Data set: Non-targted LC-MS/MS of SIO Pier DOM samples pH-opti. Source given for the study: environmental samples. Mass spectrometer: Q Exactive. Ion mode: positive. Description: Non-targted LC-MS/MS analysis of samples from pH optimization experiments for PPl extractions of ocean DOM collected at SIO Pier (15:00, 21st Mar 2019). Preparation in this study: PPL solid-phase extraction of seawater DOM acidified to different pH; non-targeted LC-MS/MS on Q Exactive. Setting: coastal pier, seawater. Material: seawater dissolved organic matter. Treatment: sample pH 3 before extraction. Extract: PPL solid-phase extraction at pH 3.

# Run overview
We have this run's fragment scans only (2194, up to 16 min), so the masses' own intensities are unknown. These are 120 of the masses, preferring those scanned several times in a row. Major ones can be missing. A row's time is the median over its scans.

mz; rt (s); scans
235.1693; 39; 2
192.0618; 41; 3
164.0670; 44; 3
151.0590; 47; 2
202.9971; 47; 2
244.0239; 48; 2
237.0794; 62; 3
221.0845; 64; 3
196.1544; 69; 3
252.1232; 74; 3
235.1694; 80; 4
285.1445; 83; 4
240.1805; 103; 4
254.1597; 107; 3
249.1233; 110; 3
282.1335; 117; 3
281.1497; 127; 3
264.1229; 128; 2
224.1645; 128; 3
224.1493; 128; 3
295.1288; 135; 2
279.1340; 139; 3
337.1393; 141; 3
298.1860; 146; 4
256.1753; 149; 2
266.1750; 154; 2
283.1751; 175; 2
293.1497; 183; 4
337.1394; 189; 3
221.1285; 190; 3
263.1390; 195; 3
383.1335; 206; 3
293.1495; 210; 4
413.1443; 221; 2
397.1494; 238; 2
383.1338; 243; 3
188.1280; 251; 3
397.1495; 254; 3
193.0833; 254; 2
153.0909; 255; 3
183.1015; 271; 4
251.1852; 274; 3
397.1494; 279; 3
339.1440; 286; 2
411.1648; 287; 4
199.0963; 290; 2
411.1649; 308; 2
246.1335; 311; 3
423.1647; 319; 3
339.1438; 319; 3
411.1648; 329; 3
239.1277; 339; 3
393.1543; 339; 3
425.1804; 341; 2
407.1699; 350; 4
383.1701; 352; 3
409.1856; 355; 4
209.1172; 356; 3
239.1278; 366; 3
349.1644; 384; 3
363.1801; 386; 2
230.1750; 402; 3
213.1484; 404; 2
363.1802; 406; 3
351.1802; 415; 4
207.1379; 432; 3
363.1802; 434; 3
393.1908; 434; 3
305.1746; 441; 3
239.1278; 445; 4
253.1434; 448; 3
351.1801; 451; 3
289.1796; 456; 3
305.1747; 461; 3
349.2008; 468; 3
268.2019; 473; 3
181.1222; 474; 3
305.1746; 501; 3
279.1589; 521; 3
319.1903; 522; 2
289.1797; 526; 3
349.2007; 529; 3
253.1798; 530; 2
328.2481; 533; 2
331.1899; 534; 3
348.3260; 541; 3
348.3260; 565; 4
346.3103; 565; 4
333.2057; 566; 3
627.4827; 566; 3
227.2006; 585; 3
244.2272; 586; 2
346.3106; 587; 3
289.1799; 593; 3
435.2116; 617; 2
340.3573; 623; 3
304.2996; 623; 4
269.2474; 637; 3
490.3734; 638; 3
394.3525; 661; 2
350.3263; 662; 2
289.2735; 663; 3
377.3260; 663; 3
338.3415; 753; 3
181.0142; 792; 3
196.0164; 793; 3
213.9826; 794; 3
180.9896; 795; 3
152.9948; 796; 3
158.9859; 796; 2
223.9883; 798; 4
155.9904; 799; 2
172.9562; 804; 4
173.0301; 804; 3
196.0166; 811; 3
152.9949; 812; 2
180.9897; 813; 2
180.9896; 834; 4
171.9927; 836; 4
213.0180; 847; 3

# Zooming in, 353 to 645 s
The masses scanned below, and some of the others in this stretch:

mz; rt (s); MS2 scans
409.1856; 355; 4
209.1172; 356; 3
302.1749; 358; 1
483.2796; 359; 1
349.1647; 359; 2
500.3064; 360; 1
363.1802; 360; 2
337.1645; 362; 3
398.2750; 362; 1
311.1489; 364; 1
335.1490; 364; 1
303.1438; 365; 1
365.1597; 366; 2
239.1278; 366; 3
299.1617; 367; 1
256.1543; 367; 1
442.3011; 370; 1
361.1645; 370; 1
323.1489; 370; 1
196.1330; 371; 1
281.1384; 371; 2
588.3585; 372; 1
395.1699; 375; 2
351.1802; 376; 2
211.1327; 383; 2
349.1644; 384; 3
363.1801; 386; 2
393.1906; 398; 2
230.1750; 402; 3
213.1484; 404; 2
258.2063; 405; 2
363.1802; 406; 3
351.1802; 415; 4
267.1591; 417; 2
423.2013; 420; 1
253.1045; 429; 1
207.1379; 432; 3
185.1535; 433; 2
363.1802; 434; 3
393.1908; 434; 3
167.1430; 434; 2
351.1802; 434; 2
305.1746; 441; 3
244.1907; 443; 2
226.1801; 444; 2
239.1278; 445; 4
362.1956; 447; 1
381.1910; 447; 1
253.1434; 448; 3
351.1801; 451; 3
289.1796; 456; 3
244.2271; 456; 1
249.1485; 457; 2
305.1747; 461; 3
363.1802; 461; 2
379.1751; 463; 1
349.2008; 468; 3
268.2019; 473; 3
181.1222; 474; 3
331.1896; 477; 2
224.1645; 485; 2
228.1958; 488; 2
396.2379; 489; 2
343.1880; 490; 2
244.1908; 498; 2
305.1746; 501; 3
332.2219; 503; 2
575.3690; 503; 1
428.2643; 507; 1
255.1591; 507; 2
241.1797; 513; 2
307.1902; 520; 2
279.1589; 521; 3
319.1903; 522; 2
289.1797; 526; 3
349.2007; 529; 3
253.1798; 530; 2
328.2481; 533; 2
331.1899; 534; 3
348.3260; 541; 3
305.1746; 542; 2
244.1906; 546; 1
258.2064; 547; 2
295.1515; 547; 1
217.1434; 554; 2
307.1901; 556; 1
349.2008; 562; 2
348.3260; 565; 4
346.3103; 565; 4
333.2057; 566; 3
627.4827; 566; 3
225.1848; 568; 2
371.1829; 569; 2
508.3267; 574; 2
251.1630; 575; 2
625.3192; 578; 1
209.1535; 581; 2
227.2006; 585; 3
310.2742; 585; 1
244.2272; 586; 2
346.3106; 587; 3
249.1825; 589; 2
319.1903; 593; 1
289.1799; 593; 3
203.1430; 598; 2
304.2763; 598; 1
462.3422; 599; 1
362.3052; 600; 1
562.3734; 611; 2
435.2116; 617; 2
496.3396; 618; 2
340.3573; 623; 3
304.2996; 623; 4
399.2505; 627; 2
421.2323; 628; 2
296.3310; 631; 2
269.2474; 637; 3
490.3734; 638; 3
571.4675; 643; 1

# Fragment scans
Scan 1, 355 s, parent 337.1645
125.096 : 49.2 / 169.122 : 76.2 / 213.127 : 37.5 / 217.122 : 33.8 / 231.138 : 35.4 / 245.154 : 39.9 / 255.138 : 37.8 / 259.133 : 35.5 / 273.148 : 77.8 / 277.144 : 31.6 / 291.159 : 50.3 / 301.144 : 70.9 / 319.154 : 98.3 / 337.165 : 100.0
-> Assigned ions: 319.154 C18H23O5+, 273.148 C17H21O3+. Ion formula C18H25O6+; adduct and structure open.

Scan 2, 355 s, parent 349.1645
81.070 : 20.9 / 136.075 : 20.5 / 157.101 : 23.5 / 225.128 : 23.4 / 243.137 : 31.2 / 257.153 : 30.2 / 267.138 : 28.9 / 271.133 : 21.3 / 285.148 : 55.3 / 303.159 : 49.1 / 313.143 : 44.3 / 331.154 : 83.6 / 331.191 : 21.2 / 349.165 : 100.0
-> Fragment formulas: 331.154 C19H23O5+, 313.143 C19H21O4+, 303.159 C18H23O4+, 285.148 C18H21O3+. Ion formula C19H25O6+; adduct and structure open.

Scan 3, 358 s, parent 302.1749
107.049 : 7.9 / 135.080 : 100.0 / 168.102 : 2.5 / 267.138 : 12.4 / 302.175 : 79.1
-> Peaks explained: 267.138 C18H19O2+, 135.080 C9H11O+, 107.049 C7H7O+. Ion formula C18H24NO3+; adduct and structure open. Likely class: Benzene and substituted derivatives.

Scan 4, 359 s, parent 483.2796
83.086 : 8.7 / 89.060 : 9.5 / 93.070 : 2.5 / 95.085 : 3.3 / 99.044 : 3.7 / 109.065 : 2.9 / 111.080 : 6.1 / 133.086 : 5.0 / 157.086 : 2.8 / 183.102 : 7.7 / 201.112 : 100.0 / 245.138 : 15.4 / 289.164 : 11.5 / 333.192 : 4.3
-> Assigned ions: 289.164 C14H25O6+, 245.138 C12H21O5+, 201.112 C10H17O4+. Ion C22H43O11+, likely [M+H]+ of C22H42O11; structure open.

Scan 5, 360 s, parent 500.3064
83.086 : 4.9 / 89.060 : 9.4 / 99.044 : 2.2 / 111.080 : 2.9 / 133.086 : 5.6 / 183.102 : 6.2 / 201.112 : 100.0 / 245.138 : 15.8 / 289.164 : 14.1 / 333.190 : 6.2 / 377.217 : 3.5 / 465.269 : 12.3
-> Comes out with scan 4, and together they fit one molecule, C22H42O11, as [M+H]+ there and [M+NH4]+ here. So this ion is probably C22H46NO11+.

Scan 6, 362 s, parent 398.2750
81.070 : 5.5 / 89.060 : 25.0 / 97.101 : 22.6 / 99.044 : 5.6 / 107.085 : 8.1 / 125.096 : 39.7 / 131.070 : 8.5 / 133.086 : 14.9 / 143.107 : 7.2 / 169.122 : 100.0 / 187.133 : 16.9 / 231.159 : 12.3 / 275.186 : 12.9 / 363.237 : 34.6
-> Fragments: 169.122 C10H17O2+, 125.096 C8H13O+. Ion C18H40NO8+, likely [M+NH4]+ of C18H36O8; structure open.

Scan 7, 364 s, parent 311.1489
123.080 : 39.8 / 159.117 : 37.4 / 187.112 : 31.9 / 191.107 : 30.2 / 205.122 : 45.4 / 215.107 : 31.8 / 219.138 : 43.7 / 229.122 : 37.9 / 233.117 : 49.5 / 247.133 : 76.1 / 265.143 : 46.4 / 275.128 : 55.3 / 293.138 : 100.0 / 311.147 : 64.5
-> Peaks explained: 293.138 C16H21O5+, 247.133 C15H19O3+. Ion C16H23O6+, likely [M+H]+ of C16H22O6; structure open.

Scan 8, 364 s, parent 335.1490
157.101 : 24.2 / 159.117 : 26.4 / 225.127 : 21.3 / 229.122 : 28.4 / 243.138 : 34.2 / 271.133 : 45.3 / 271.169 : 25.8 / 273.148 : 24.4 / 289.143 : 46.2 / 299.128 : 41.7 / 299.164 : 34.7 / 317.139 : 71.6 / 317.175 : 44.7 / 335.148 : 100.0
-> Fragments: 317.139 C18H21O5+, 289.143 C17H21O4+, 271.133 C17H19O3+. Ion formula C18H23O6+; adduct and structure open.

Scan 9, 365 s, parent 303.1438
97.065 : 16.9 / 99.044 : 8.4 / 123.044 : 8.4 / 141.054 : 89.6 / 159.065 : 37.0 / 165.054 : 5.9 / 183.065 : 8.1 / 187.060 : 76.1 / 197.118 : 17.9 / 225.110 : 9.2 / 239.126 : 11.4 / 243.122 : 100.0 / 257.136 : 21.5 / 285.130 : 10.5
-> Fragments: 243.122 C12H19O5+, 197.118 C11H17O3+, 187.060 C8H11O5+, 159.065 C7H11O4+, 141.054 C7H9O3+, 97.065 C6H9O+. Ion C14H23O7+, likely [M+H]+ of C14H22O7; structure open.

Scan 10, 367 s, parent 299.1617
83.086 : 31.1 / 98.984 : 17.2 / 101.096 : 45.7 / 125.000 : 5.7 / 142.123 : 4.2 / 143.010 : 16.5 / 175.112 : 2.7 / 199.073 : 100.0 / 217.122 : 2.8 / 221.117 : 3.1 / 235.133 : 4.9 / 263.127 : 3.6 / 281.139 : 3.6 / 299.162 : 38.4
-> Assigned ions: 199.073 C6H16O5P+, 101.096 C6H13O+, 98.984 H4O4P+, 83.086 C6H11+. [M+H]+ of C12H27O6P. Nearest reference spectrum Bis(2-butoxyethyl) hydrogen phosphate, CCCCOCCOP(=O)(O)OCCOCCCC; the fit is partial, so an isomer is as likely.

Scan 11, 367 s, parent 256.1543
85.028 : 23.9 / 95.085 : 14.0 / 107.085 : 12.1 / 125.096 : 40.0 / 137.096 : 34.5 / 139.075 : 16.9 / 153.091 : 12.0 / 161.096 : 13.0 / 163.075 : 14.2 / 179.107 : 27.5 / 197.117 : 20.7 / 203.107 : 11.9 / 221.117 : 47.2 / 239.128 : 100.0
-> Assigned ions: 239.128 C13H19O4+, 221.117 C13H17O3+. Ion formula C13H22NO4+; adduct and structure open.

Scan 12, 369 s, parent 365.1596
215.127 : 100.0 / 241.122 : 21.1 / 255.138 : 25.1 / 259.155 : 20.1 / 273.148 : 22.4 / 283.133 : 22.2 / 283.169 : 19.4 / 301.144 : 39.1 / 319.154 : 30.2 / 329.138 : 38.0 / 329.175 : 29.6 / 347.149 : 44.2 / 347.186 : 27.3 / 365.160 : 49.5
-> Fragment formulas: 347.149 C19H23O6+, 301.144 C18H21O4+, 215.127 C11H19O4+. Ion formula C19H25O7+; adduct and structure open.

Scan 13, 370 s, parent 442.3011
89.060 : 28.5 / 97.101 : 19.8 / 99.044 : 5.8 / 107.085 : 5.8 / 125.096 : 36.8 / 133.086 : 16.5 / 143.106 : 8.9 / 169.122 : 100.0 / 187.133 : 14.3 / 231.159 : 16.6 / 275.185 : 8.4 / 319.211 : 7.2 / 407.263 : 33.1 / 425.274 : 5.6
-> Assigned ions: 407.263 C20H39O8+, 169.122 C10H17O2+, 125.096 C8H13O+. Ion C20H44NO9+, likely [M+NH4]+ of C20H40O9; structure open.

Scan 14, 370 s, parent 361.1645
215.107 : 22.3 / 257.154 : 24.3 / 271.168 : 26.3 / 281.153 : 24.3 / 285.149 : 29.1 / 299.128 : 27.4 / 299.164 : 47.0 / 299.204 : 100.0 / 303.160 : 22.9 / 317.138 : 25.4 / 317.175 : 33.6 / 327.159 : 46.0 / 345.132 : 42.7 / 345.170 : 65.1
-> Neutral losses: CO2 to 317.175, C6H10O4 to 215.107. Fragments: 345.132 C19H21O6+, 317.175 C19H25O4+, 299.164 C19H23O3+. Ion C20H25O6+, likely [M+H]+ of C20H24O6; structure open.

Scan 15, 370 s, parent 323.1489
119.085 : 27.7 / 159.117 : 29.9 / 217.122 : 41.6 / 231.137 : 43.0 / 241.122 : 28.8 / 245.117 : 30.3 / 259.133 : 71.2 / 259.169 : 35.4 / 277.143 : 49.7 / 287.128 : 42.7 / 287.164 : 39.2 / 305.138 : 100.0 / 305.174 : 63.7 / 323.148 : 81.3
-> Fragment formulas: 305.138 C17H21O5+, 277.143 C16H21O4+, 259.133 C16H19O3+. Ion formula C17H23O6+; adduct and structure open.

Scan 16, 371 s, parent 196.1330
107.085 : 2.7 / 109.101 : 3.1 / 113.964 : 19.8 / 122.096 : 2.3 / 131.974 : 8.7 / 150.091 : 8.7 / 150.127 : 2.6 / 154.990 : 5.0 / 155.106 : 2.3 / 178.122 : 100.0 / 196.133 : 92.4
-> Peaks explained: 178.122 C11H16NO+, 150.091 C9H12NO+. Ion formula C11H18NO2+; adduct and structure open.

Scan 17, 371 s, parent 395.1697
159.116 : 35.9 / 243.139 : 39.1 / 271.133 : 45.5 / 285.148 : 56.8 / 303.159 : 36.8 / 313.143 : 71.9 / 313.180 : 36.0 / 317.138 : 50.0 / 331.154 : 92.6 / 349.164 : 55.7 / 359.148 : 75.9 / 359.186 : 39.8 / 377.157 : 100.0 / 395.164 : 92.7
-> Neutral losses: 2 H2O to 359.148, CH2O2 to 349.164, CH2O2 + H2O to 331.154. Small ions: 159.116 C12H15+.

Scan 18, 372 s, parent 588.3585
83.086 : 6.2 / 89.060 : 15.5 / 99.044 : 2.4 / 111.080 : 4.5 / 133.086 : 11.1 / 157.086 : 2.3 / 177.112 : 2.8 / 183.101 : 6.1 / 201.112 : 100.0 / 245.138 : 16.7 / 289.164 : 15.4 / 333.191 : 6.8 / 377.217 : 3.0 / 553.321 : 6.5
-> Fragment formulas: 289.164 C14H25O6+, 245.138 C12H21O5+, 201.112 C10H17O4+, 89.060 C4H9O2+. Ion C26H54NO13+, likely [M+NH4]+ of C26H50O13; structure open.
Possible structures for C26H50O13 [M+NH4]+ (probability): 19% O=C(CCCCCCC(=O)OCCOCCOCCOCCOCCO)OCCOCCOCCOCCO (in silico); 81% none of these

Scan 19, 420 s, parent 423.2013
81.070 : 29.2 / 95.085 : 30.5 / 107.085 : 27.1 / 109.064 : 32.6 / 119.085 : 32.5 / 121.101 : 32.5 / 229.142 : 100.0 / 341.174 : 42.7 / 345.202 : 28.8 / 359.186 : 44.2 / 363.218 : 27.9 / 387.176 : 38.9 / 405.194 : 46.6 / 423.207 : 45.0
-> Neutral losses: CH2O2 + H2O to 359.186. Assigned product ions: 359.186 C21H27O5+, 341.174 C21H25O4+. Tentative composition C22H31O8+.

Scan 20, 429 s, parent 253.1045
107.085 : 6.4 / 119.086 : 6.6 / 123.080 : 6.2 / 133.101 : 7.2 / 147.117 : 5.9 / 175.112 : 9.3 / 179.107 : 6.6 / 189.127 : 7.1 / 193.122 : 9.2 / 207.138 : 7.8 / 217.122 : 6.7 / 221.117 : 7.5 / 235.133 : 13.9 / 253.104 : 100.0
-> Assigned product ions: 179.107 C11H15O2+, 133.101 C10H13+, 119.086 C9H11+. Tentative composition C11H18NaO5+.

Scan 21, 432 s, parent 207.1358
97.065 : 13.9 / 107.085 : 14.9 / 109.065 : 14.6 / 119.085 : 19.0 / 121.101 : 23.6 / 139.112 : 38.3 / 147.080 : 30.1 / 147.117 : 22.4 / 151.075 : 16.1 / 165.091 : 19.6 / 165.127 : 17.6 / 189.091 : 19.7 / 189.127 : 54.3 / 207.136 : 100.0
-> Ion C11H20NaO2+, likely [M+Na]+ of C11H20O2; structure open. This ion alone may not settle the call.

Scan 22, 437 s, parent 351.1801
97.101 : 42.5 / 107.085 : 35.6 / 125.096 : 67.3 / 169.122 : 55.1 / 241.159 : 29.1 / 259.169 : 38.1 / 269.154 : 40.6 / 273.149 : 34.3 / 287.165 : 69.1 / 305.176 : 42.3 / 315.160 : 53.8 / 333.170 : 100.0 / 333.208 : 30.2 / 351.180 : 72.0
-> Neutral losses: H2O to 333.170, 2 H2O to 315.160, CH2O2 to 305.176, CH2O2 + H2O to 287.165. Ion C19H27O6+, likely [M+H]+ of C19H26O6; structure open.

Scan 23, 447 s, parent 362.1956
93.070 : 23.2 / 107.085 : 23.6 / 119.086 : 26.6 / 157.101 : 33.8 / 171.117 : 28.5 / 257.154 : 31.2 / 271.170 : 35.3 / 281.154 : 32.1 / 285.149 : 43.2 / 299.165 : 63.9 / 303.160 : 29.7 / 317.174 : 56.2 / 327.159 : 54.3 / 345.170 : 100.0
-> Neutral losses: H2O + NH3 to 327.159, CH3NO to 317.174. Fragments: 317.174 C19H25O4+, 299.165 C19H23O3+. Ion C20H28NO5+, likely [M+NH4]+ of C20H24O5; structure open.

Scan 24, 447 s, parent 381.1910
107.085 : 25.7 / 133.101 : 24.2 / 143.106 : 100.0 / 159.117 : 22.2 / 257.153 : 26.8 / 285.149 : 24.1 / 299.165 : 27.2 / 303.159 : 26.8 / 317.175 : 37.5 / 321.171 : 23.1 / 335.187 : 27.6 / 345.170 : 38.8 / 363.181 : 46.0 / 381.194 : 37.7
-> Neutral losses: H2O to 363.181, 2 H2O to 345.170, CH2O2 to 335.187, CH2O2 + H2O to 317.175. Peaks explained: 363.181 C20H27O6+, 345.170 C20H25O5+, 317.175 C19H25O4+, 143.106 C8H15O2+. Ion C20H29O7+, likely [M+H]+ of C20H28O7; structure open.

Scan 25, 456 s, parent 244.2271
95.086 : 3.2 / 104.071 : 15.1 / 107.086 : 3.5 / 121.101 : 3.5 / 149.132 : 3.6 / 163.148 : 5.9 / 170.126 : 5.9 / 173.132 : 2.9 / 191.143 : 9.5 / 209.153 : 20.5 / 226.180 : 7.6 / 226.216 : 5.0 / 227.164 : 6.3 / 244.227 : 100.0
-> Neutral losses: H2O to 226.216. Assigned ions: 226.216 C14H28NO+, 163.148 C12H19+, 104.071 C4H10NO2+. Ion formula C14H30NO2+; adduct and structure open.

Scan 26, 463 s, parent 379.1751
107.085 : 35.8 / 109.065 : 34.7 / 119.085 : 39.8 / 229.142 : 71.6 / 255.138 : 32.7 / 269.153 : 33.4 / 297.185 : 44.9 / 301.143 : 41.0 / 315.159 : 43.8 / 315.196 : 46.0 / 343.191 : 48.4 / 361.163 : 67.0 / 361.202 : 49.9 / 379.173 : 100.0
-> Neutral losses: H2O to 361.163, CH2O2 + H2O to 315.159. Assigned ions: 361.163 C20H25O6+, 229.142 C12H21O4+. Ion C20H27O7+, likely [M+H]+ of C20H26O7; structure open.
Possible structures for C20H26O7 [M+H]+ (probability): 31% Chaparrinone, CC1=CC(=O)C(O)C2(C)C1CC1OC(=O)CC3C(C)C(O)C4(O)OCC13C42; 5% CC1COC2C1C13OC4OC(=O)CC45C(C(C)(C)C)CC(OC1=O)C35C2O; 64% none of these

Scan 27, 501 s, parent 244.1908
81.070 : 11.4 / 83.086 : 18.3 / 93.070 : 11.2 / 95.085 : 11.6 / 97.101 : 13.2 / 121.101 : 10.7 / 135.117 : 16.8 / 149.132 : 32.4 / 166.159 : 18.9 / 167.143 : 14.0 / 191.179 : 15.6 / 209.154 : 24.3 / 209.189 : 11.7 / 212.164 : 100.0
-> Neutral losses: CH4O to 212.164, H2O + NH3 to 209.154. Assigned ions: 212.164 C12H22NO2+, 209.154 C13H21O2+, 166.159 C11H20N+, 149.132 C11H17+, 135.117 C10H15+, 83.086 C6H11+. Ion C13H26NO3+, likely [M+H]+ of C13H25NO3; structure open.

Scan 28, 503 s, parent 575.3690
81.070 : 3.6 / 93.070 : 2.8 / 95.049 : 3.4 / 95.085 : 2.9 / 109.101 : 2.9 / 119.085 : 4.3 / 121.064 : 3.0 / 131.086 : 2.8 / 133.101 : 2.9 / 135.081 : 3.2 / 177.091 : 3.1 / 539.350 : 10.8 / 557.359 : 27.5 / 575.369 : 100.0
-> Neutral losses: H2O to 557.359. Peaks explained: 557.359 C32H49N2O6+, 177.091 C11H13O2+, 135.081 C9H11O+, 119.085 C9H11+, 95.049 C6H7O+, 81.070 C6H9+. Tentative composition C32H51N2O7+.

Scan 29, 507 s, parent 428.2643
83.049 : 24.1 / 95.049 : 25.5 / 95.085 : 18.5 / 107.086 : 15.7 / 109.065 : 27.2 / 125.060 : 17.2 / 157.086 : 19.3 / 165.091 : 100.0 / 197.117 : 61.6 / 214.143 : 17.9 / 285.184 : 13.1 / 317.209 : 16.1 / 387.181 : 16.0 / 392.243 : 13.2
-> Neutral losses: 2 H2O to 392.243. Fragments: 197.117 C11H17O3+, 165.091 C10H13O2+, 109.065 C7H9O+, 95.049 C6H7O+. Ion C22H38NO7+, likely [M+H]+ of C22H37NO7; structure open.

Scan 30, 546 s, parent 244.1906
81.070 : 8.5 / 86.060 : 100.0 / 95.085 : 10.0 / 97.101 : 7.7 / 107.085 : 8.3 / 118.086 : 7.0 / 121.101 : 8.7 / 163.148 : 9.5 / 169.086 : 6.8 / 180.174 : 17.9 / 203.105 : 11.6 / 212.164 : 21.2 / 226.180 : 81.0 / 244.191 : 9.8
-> Neutral losses: H2O to 226.180, CH4O to 212.164, CH2O2 + H2O to 180.174. Fragment formulas: 226.180 C13H24NO2+, 212.164 C12H22NO2+, 180.174 C12H22N+, 163.148 C12H19+, 95.085 C7H11+, 86.060 C4H8NO+. [M+H]+ of C13H25NO3; a weak lead is N-Undecanoylglycine, CCCCCCCCCCC(=O)NCC(=O)O or something close to it.

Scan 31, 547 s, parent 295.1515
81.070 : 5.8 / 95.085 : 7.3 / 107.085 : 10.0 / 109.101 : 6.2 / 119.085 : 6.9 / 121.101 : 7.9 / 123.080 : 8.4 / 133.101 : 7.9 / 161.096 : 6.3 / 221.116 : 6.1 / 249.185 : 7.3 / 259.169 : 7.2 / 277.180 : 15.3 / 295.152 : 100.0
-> Small ions: 133.101 C10H13+, 123.080 C8H11O+, 121.101 C9H13+, 107.085 C8H11+, 95.085 C7H11+.

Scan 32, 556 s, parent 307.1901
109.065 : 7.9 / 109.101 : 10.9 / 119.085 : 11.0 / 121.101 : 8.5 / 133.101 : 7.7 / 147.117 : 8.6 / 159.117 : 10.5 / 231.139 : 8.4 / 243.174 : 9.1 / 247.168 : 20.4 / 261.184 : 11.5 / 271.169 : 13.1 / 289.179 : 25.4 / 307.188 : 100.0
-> Neutral losses: H2O to 289.179, 2 H2O to 271.169, CH2O2 to 261.184, C2H4O2 to 247.168. Small ions: 159.117 C12H15+, 147.117 C11H15+, 121.101 C9H13+, 119.085 C9H11+, 109.101 C8H13+.

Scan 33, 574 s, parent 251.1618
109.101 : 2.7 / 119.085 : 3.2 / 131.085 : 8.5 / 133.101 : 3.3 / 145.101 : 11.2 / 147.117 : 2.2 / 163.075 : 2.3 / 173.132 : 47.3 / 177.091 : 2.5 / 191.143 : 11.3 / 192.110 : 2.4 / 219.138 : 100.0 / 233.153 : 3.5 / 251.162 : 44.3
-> Not annotated.

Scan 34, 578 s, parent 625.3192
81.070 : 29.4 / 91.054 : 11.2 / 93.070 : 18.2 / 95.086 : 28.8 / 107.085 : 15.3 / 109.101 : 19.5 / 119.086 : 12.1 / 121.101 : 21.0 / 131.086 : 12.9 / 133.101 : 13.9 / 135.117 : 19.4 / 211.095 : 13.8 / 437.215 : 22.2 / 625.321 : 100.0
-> Tentative composition C30H50NaO12+.

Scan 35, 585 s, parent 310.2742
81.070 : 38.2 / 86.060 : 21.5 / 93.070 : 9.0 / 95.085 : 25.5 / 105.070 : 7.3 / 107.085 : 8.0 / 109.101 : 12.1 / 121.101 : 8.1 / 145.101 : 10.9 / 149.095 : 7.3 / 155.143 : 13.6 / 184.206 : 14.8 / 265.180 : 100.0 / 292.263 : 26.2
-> Neutral losses: H2O to 292.263. Fragment formulas: 292.263 C19H34NO+, 95.085 C7H11+, 86.060 C4H8NO+, 81.070 C6H9+. Ion formula C19H36NO2+; adduct and structure open.

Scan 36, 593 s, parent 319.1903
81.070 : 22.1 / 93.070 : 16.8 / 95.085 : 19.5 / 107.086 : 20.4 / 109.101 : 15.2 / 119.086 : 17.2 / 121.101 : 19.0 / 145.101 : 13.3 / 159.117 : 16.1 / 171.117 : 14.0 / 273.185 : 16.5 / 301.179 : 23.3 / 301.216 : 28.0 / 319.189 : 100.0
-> Neutral losses: H2O to 301.179, CH2O2 to 273.185. Assigned ions: 301.179 C19H25O3+, 81.070 C6H9+. Ion formula C19H27O4+; adduct and structure open.

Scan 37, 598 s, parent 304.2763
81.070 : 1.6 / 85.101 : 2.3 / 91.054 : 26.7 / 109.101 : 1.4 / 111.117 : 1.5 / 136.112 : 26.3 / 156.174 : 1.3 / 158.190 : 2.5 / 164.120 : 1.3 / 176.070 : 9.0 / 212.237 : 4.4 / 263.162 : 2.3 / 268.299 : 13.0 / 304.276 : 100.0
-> Neutral losses: HCl to 268.299. Fragments: 268.299 C18H38N+, 212.237 C14H30N+, 158.190 C10H24N+. Tentative composition C18H39ClN+.

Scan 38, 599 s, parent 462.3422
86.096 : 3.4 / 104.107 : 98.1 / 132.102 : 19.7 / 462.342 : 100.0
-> Assigned ions: 132.102 C6H14NO2+, 104.107 C5H14NO+. [M+H]+ of C24H47NO7; a weak lead is LDGCC 14:0, CCCCCCCCCCCCCC(=O)OCC(O)COC(OCC[N+](C)(C)C)C(=O)[O-] or something close to it.

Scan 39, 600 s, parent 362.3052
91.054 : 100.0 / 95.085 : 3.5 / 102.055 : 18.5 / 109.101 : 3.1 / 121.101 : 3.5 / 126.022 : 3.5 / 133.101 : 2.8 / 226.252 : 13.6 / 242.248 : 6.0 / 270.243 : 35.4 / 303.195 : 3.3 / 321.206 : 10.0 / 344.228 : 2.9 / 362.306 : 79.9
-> Fragments: 270.243 C16H32NO2+, 226.252 C15H32N+, 102.055 C4H8NO2+, 91.054 C7H7+. Ion C23H40NO2+, likely [M]+ of C23H40NO2; structure open.
Possible structures for C23H40NO2 [M]+ (probability): 11% CCCCCCCCCCCCC(C(=O)O)[N+](C)(C)Cc1ccccc1 (in silico); 3% CCCCCCCCCCCCC[N+](C)(CC(=O)O)Cc1ccccc1 (in silico); 86% none of these

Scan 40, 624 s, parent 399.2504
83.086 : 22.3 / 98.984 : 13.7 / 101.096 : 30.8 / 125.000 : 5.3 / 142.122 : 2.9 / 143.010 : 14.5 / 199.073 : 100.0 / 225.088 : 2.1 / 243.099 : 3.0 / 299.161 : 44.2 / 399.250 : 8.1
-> Assigned ions: 299.161 C12H28O6P+, 199.073 C6H16O5P+, 101.096 C6H13O+. Tri(butoxyethyl)phosphate, C18H39O7P, [M+H]+, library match (level 2). SMILES CCCCOCCOP(=O)(OCCOCCCC)OCCOCCCC

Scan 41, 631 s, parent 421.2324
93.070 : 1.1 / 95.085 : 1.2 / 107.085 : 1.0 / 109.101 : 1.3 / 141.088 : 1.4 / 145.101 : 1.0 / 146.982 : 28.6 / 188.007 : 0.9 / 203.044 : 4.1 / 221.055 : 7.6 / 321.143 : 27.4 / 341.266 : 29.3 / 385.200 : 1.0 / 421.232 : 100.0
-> Appears at about the same time as scan 40, and together they fit one molecule, C18H39O7P, as [M+H]+ there and [M+Na]+ here. Neutral losses: HPO3 to 341.266. Peaks explained: 341.266 C18H38NaO4+, 146.982 C2H5NaO4P+. [M+Na]+ of C18H39O7P, probably Tri(butoxyethyl)phosphate, CCCCOCCOP(=O)(OCCOCCCC)OCCOCCCC.
Possible structures for C18H39O7P [M+Na]+ (probability): 86% Tri(butoxyethyl)phosphate, CCCCOCCOP(=O)(OCCOCCCC)OCCOCCCC; 14% none of these

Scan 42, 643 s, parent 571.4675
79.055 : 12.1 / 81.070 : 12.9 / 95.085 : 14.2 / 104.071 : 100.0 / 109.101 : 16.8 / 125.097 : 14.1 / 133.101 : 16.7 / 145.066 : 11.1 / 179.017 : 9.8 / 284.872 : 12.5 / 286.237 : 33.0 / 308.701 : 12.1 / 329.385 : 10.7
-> Ranked ion formulas (unconfirmed): C32H63N2O6+ 0.73. If C32H63N2O6+: fragment formulas: 286.237 C16H32NO3+, 109.101 C8H13+, 104.071 C4H10NO2+.

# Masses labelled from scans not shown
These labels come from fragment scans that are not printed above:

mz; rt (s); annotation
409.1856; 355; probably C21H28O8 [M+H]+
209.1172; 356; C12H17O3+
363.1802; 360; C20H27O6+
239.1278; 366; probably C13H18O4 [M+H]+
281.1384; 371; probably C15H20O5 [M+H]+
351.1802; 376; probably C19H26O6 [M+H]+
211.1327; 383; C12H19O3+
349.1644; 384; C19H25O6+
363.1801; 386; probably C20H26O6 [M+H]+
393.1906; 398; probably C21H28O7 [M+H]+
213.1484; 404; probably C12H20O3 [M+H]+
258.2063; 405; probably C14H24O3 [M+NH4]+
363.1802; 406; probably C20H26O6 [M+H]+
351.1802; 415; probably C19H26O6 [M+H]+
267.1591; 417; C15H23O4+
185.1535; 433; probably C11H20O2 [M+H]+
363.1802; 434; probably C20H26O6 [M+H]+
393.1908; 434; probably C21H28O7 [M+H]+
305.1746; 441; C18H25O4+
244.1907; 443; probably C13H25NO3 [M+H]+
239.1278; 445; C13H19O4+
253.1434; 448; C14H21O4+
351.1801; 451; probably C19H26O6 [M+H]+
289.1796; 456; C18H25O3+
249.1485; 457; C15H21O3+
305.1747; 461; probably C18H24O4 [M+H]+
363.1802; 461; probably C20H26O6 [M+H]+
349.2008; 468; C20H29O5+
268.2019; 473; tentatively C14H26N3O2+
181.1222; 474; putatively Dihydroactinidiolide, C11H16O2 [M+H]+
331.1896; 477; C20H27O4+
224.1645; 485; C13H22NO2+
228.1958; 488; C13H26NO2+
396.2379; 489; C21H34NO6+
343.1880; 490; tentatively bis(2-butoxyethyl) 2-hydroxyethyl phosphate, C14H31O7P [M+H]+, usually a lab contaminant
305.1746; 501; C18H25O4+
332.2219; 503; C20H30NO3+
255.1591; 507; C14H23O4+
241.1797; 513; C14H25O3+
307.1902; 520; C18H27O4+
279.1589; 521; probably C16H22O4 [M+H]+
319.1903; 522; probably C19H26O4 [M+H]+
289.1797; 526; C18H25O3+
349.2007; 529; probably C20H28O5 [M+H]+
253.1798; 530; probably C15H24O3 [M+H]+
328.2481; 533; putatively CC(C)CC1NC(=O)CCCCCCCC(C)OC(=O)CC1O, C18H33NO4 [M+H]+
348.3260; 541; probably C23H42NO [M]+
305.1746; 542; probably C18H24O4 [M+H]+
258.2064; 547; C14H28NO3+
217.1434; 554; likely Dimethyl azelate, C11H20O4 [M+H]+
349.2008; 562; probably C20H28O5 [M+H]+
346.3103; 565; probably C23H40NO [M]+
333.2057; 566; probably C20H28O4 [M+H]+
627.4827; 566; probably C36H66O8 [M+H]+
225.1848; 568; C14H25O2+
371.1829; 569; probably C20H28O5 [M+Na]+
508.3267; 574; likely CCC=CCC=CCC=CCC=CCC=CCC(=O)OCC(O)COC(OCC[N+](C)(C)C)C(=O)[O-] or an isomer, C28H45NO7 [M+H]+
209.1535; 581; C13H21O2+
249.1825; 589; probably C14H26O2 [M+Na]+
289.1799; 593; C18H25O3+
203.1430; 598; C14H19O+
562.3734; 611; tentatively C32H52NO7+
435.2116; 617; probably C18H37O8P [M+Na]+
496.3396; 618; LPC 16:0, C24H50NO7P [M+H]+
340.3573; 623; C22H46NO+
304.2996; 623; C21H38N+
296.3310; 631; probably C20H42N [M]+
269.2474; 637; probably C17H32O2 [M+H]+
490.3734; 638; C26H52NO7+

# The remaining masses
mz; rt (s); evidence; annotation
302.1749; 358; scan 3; C18H24NO3+
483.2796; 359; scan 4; probably C22H42O11 [M+H]+
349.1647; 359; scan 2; C19H25O6+
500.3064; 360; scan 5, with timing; probably [M+NH4]+ of the molecule that gives 483.2796 (C22H42O11)
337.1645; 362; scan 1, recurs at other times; C18H25O6+ (perhaps background, or a peak's tail)
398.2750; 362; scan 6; probably C18H36O8 [M+NH4]+, in a PEG-type series, so probably a contaminant
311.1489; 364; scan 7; probably C16H22O6 [M+H]+
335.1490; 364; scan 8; C18H23O6+
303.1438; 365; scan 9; probably C14H22O7 [M+H]+
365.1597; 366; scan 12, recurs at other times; C19H25O7+ (perhaps background, or a peak's tail)
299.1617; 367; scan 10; tentatively Bis(2-butoxyethyl) hydrogen phosphate or an isomer, C12H27O6P [M+H]+, usually a lab contaminant
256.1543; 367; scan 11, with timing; probably [M+NH4]+ of the molecule that gives 239.1278 (C13H18O4)
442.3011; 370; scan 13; probably C20H40O9 [M+NH4]+, in a PEG-type series, so probably a contaminant
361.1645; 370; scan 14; probably C20H24O6 [M+H]+
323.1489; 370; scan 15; C17H23O6+
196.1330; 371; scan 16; C11H18NO2+
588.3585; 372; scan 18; probably C26H50O13 [M+NH4]+, in a PEG-type series, so probably a contaminant
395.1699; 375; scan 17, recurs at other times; no label (perhaps background, or a peak's tail)
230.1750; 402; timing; probably [M+NH4]+ of the molecule that gives 213.1484 (C12H20O3)
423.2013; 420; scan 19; tentatively C22H31O8+
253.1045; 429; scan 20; tentatively C11H18NaO5+
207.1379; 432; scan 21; probably C11H20O2 [M+Na]+
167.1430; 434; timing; probably [M+H-H2O]+ of the molecule that gives 185.1535 (C11H20O2)
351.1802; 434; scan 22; probably C19H26O6 [M+H]+
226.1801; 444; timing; probably [M+H-H2O]+ of the molecule that gives 244.1907 (C13H25NO3)
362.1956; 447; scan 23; probably C20H24O5 [M+NH4]+
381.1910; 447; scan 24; probably C20H28O7 [M+H]+
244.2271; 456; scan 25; probably C14H30NO2+
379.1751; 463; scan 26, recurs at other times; probably C20H26O7 [M+H]+ (perhaps background, or a peak's tail)
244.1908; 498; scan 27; probably C13H25NO3 [M+H]+
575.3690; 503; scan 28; tentatively C32H51N2O7+
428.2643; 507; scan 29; probably C22H37NO7 [M+H]+
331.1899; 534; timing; probably [M+H-H2O]+ of the molecule that gives 349.2007 (C20H28O5)
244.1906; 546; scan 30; tentatively N-Undecanoylglycine or an isomer, C13H25NO3 [M+H]+
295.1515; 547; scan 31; no label
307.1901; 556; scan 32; no label
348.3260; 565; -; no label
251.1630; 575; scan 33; no label
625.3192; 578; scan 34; tentatively C30H50NaO12+
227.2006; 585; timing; probably [M+H]+ of the molecule that gives 249.1825 (C14H26O2)
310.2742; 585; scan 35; C19H36NO2+
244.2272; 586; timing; probably [M+NH4]+ of the molecule that gives 249.1825 (C14H26O2)
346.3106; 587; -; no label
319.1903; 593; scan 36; C19H27O4+
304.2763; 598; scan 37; tentatively C18H39ClN+
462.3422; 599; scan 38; tentatively LDGCC 14:0 or an isomer, C24H47NO7 [M+H]+
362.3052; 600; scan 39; probably C23H40NO2 [M]+
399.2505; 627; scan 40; putatively Tri(butoxyethyl)phosphate, C18H39O7P [M+H]+, usually a lab contaminant
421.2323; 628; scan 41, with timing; probably [M+Na]+ of the molecule that gives 399.2505 (putatively Tri(butoxyethyl)phosphate), usually a lab contaminant
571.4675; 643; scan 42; no label

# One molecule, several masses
- At 359 s, 2 masses probably come from one molecule, C22H42O11: 483.2796 [M+H]+ and 500.3064 [M+NH4]+.
- At 366 s, 2 masses probably come from one molecule, C13H18O4: 239.1278 [M+H]+ and 256.1543 [M+NH4]+.
- At 404 s, 2 masses probably come from one molecule, C12H20O3: 213.1484 [M+H]+ and 230.1750 [M+NH4]+.
- At 433 s, 2 masses probably come from one molecule, C11H20O2: 185.1535 [M+H]+ and 167.1430 [M+H-H2O]+.
- At 443 s, 2 masses probably come from one molecule, C13H25NO3: 244.1907 [M+H]+ and 226.1801 [M+H-H2O]+.
- At 529 s, 2 masses probably come from one molecule, C20H28O5: 349.2007 [M+H]+ and 331.1899 [M+H-H2O]+.
- At 589 s, 3 masses probably come from one molecule, C14H26O2: 249.1825 [M+Na]+, 227.2006 [M+H]+ and 244.2272 [M+NH4]+.
- At 627 s, 2 masses probably come from one molecule, putatively Tri(butoxyethyl)phosphate (C18H39O7P), usually a lab contaminant: 399.2505 [M+H]+ and 421.2323 [M+Na]+.